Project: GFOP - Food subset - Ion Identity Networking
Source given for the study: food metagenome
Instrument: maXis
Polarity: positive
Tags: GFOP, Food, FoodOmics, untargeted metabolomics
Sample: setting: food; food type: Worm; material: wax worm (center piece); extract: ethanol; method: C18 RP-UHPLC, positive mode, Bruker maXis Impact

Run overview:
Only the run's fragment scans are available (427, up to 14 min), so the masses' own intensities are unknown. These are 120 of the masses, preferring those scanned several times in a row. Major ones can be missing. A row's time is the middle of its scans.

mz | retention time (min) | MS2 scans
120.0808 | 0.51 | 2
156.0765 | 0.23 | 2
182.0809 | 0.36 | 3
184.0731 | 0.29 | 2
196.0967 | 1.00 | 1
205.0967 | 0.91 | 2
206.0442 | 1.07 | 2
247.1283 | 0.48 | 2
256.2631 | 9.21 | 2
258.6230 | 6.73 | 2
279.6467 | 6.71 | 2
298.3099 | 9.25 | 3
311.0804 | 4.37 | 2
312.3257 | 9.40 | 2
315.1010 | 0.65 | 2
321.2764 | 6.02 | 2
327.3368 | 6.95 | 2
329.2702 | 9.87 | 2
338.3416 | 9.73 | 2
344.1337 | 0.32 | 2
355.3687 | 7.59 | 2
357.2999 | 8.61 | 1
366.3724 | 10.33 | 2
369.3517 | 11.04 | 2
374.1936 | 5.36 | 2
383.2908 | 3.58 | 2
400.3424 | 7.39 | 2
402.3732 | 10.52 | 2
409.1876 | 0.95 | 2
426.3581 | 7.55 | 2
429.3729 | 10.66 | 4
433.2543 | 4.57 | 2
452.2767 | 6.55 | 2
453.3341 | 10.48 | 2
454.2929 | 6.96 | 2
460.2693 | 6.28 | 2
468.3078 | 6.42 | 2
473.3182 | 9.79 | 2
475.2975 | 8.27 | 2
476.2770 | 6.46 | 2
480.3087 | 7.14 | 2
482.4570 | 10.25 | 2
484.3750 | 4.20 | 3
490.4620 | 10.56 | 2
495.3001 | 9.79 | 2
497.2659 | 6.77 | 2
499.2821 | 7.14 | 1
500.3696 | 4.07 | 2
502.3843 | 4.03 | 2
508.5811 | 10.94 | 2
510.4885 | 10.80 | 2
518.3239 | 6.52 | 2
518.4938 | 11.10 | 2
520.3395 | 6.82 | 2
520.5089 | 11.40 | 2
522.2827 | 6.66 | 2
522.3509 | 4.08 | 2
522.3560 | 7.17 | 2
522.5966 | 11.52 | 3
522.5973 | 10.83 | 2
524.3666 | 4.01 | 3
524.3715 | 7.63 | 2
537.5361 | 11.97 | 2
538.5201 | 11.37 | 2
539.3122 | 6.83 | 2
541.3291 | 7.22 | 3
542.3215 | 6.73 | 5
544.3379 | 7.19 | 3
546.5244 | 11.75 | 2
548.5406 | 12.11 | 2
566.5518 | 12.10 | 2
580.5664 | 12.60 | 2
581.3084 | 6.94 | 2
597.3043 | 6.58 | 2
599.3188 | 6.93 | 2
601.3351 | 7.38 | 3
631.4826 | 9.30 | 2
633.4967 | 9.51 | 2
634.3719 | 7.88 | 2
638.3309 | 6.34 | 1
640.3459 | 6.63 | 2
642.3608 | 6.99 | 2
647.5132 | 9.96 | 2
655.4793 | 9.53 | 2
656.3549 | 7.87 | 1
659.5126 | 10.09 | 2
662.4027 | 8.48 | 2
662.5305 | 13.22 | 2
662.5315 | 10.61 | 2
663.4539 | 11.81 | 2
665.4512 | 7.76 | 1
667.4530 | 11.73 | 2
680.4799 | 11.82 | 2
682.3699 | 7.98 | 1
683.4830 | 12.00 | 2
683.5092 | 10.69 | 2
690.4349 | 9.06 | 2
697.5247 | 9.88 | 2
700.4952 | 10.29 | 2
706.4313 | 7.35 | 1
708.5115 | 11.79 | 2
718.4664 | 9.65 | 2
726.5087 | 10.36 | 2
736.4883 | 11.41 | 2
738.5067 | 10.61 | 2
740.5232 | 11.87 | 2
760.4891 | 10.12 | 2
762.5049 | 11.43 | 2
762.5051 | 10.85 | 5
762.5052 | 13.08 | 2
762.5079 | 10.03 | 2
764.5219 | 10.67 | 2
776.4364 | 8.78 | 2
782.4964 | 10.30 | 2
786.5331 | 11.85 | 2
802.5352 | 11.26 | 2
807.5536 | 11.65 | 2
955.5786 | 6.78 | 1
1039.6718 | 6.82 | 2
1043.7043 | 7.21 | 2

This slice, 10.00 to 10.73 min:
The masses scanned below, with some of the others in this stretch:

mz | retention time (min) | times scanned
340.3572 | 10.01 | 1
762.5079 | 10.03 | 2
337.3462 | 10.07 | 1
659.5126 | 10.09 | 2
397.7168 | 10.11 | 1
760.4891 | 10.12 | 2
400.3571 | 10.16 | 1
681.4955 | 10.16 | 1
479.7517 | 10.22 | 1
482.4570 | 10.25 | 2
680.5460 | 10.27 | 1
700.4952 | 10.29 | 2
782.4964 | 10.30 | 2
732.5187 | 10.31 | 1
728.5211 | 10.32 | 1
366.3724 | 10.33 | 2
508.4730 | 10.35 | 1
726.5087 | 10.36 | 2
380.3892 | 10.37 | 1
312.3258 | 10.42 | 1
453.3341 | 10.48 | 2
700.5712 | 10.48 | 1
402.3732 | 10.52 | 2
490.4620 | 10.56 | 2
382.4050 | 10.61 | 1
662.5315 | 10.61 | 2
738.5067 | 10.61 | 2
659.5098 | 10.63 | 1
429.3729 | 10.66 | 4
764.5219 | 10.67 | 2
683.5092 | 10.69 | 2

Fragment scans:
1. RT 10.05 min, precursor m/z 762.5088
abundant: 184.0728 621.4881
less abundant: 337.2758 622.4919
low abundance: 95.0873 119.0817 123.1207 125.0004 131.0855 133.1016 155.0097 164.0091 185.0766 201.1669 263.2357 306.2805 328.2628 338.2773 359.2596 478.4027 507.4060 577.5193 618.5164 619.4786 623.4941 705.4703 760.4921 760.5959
Ion formula C43H73NO8P+; adduct and structure open.
Assigned peaks:
  133.1016: C10H13+
  184.0728: C5H15NO4P+
  328.2628: C22H34NO+
  621.4881: C41H65O4+

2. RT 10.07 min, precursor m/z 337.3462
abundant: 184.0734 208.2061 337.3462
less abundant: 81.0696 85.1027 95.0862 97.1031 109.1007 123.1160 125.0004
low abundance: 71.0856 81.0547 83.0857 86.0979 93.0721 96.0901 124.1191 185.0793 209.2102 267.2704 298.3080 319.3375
Small ions: 109.1007 C8H13+, 95.0862 C7H11+, 83.0857 C6H11+, 81.0696 C6H9+, 71.0856 C5H11+.

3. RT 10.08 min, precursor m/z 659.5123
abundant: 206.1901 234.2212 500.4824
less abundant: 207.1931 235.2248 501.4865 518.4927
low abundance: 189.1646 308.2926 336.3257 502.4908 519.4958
Probably PE-Cer 34:2;O2, C36H71N2O6P, as [M+H]+.
Assigned peaks:
  206.1901: C14H24N+
  234.2212: C16H28N+
  336.3257: C22H42NO+
  500.4824: C34H62NO+
  518.4927: C34H64NO2+

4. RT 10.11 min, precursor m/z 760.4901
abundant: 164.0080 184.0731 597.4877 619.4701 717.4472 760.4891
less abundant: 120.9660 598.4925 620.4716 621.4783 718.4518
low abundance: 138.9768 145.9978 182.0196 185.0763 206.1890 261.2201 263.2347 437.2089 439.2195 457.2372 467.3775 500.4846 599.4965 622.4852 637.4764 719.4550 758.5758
Ion formula C41H72NNaO8P+; adduct and structure open.
Assigned peaks:
  164.0080: C2H8NNaO4P+
  182.0196: C2H10NNaO5P+
  437.2089: C23H34O6P+
  619.4701: C39H64NaO4+
  717.4472: C39H67NaO8P+ loss of C2H5N
  718.4518: C39H68NaO8P+•
  760.4891: C41H72NNaO8P+ precursor

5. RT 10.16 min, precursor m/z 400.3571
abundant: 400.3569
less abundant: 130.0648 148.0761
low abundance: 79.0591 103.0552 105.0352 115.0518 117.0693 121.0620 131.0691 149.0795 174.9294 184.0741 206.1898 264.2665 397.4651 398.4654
Tentative formulas, best first: C27H46NO+ 0.84. Top candidate: [M+H]+ of C27H45NO. If C27H46NO+: fragments: 206.1898 C14H24N+, 148.0761 C9H10NO+, 130.0648 C9H8N+, 117.0693 C9H9+, 103.0552 C8H7+.

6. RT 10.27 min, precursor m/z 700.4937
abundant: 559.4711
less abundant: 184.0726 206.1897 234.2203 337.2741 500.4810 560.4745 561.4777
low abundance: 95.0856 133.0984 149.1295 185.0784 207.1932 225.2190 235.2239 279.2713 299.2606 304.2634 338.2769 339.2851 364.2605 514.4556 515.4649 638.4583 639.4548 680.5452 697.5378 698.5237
Best ion formula, uncertain: C38H71NO8P+. This scan alone may not settle the call.
Assigned peaks:
  95.0856: C7H11+
  184.0726: C5H15NO4P+
  206.1897: C14H24N+
  337.2741: C21H37O3+
  364.2605: C18H39NO4P+
  559.4711: C36H63O4+

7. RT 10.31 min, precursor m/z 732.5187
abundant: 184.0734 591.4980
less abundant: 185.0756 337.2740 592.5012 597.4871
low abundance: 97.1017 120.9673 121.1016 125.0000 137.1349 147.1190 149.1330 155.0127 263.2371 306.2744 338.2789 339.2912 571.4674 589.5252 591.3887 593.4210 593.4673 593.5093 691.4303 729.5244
Best ion formula, uncertain: C39H75NO9P+.
Assigned peaks:
  184.0734: C5H15NO4P+
  337.2740: C21H37O3+
  339.2912: C21H39O3+
  591.4980: C37H67O5+
  593.4673: C36H66O4P+
  597.4871: C32H70O7P+

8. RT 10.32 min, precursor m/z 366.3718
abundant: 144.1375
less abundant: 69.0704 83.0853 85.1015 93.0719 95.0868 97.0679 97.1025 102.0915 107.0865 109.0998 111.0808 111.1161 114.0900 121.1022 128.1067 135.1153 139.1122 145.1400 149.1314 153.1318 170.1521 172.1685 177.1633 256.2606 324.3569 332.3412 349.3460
Ion formula C24H48NO+; adduct and structure open. This scan alone may not settle the call.

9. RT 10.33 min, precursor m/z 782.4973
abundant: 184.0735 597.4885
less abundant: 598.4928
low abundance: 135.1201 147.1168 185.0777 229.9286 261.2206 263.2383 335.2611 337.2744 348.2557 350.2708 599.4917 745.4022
Lipid: PS 36:5 (C42H72NO10P, [M+H]+).
Assigned peaks:
  337.2744: C21H37O3+

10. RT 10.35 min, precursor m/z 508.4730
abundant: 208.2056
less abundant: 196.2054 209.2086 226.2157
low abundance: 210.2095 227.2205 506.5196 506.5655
Tentatively the lipid Cer 32:2;O2 (C32H61NO3, [M+H]+).
Assigned peaks:
  196.2054: C13H26N+
  208.2056: C14H26N+
  226.2157: C14H28NO+

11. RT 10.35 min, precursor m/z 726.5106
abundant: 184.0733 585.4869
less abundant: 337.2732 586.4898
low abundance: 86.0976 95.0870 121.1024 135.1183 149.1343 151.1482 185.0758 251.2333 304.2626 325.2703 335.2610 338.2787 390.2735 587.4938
Ion formula C40H73NO8P+; adduct and structure open. Class: Glycerophospholipids.
Assigned peaks:
  184.0733: C5H15NO4P+
  304.2626: C20H34NO+
  337.2732: C21H37O3+
  585.4869: C38H65O4+

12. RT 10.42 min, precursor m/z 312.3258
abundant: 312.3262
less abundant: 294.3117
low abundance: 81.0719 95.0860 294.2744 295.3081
Best ion formula, uncertain: C20H42NO+.

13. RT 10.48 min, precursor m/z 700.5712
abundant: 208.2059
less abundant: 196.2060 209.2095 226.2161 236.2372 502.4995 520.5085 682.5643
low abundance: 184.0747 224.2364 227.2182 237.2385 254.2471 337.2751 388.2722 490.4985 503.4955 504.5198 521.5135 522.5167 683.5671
Probably HexCer 34:1;O2, C40H77NO8, as [M+H]+.
Assigned peaks:
  196.2060: C13H26N+
  208.2059: C14H26N+
  226.2161: C14H28NO+
  236.2372: C16H30N+
  254.2471: C16H32NO+
  490.4985: C33H64NO+
  502.4995: C34H64NO+
  520.5085: C34H66NO2+
  682.5643: C40H76NO7+ loss of H2O

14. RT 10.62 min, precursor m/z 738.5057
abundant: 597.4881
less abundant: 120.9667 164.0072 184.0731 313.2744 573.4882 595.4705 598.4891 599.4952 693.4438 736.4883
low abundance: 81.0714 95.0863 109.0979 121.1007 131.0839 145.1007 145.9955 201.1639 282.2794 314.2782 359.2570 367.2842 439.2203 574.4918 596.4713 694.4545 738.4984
Ion formula C41H73NO8P+; adduct and structure open.
Assigned peaks:
  184.0731: C5H15NO4P+
  313.2744: C19H37O3+
  573.4882: C37H65O4+
  597.4881: C39H65O4+

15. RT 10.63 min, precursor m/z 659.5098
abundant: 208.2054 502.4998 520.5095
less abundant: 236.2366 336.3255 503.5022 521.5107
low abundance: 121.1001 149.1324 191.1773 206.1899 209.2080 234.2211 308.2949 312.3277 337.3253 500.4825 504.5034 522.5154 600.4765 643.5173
Ion C36H72N2O6P+, likely [M+H]+ of C36H71N2O6P; structure open.
Assigned peaks:
  206.1899: C14H24N+
  208.2054: C14H26N+
  236.2366: C16H30N+
  336.3255: C22H42NO+
  502.4998: C34H64NO+
  520.5095: C34H66NO2+
  600.4765: C34H67NO5P+ loss of C2H5NO

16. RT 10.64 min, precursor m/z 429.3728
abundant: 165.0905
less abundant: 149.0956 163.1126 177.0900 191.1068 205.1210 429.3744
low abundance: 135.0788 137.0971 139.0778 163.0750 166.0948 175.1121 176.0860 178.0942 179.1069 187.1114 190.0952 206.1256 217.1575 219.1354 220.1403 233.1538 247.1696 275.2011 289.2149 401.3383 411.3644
Ion formula C29H49O2+; adduct and structure open.
Assigned peaks:
  137.0971: C9H13O+
  149.0956: C10H13O+
  163.1126: C11H15O+
  165.0905: C10H13O2+
  187.1114: C13H15O+
  191.1068: C12H15O2+
  233.1538: C15H21O2+
  275.2011: C18H27O2+
  429.3744: C29H49O2+ precursor
Structure candidates for C29H48O2 [M+H]+, most likely first:
  Cc1c(C)c2c(c(C)c1O)CCC(C)(C=CCC(C)CCCC(C)CCCC(C)C)O2, p=0.26
  none of these, p=0.74

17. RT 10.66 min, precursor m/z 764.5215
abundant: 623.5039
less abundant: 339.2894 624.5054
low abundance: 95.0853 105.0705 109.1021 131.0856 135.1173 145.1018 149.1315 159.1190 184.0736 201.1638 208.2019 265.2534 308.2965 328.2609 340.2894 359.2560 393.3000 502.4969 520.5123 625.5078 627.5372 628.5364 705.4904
Ion formula C43H75NO8P+; adduct and structure open. Class: Glycerophospholipids.
Assigned peaks:
  135.1173: C10H15+
  184.0736: C5H15NO4P+
  265.2534: C18H33O+
  339.2894: C21H39O3+
  623.5039: C41H67O4+
  627.5372: C41H71O4+

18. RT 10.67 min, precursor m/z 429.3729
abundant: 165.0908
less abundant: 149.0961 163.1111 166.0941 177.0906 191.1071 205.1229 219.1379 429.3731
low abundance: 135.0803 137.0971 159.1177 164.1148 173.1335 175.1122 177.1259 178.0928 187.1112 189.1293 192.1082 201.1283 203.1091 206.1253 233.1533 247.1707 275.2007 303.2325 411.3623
Ion formula C29H49O2+; adduct and structure open. Class: Prenol lipids.
Assigned peaks:
  135.0803: C9H11O+
  137.0971: C9H13O+
  149.0961: C10H13O+
  163.1111: C11H15O+
  165.0908: C10H13O2+
  175.1122: C12H15O+
  177.0906: C11H13O2+
  191.1071: C12H15O2+
  201.1283: C14H17O+
  205.1229: C13H17O2+
  219.1379: C14H19O2+
  233.1533: C15H21O2+
  429.3731: C29H49O2+ precursor

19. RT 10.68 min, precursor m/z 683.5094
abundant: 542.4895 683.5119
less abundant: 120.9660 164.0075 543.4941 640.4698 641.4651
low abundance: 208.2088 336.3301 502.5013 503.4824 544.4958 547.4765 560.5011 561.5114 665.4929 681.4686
Ion C36H73N2NaO6P+, likely [M+Na]+ of C36H73N2O6P; structure open. Class: Organic phosphoric acids and derivatives.
Assigned peaks:
  164.0075: C2H8NNaO4P+
  542.4895: C34H65NNaO2+
  560.5011: C34H67NNaO3+
  640.4698: C34H68NNaO6P+ loss of C2H5N
  641.4651: C33H67N2NaO6P+ loss of C3H6
  683.5119: C36H73N2NaO6P+ precursor

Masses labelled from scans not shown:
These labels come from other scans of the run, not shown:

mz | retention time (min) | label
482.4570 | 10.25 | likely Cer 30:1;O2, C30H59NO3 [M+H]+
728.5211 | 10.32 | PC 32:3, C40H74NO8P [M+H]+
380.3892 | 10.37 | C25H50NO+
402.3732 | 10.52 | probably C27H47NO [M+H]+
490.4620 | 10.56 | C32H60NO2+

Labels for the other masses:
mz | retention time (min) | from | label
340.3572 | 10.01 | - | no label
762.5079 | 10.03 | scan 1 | C43H73NO8P+
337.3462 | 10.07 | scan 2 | no label
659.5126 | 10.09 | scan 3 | likely PE-Cer 34:2;O2, C36H71N2O6P [M+H]+
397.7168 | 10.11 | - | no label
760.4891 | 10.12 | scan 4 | C41H72NNaO8P+
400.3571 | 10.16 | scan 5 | no label
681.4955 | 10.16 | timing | probably [M+Na]+ of the molecule that gives 659.5126 (likely PE-Cer 34:2;O2)
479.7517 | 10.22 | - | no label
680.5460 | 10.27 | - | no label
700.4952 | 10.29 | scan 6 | tentatively C38H71NO8P+
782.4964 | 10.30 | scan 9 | PS 36:5, C42H72NO10P [M+H]+
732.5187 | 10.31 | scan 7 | tentatively C39H75NO9P+
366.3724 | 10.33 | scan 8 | probably C24H48NO+
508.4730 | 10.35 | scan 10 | tentatively Cer 32:2;O2, C32H61NO3 [M+H]+
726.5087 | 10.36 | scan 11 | C40H73NO8P+
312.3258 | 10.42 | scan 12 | tentatively C20H42NO+
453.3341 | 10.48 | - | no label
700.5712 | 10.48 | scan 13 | likely HexCer 34:1;O2, C40H77NO8 [M+H]+
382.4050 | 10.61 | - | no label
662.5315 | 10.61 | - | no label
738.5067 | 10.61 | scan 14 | C41H73NO8P+
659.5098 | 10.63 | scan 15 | probably C36H71N2O6P [M+H]+
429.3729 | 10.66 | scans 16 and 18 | C29H49O2+
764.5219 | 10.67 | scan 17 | C43H75NO8P+
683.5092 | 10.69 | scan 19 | probably C36H73N2O6P [M+Na]+

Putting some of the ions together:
- At 10.09 min, 2 masses probably come from one molecule, likely PE-Cer 34:2;O2 (C36H71N2O6P): 659.5126 [M+H]+ and 681.4955 [M+Na]+.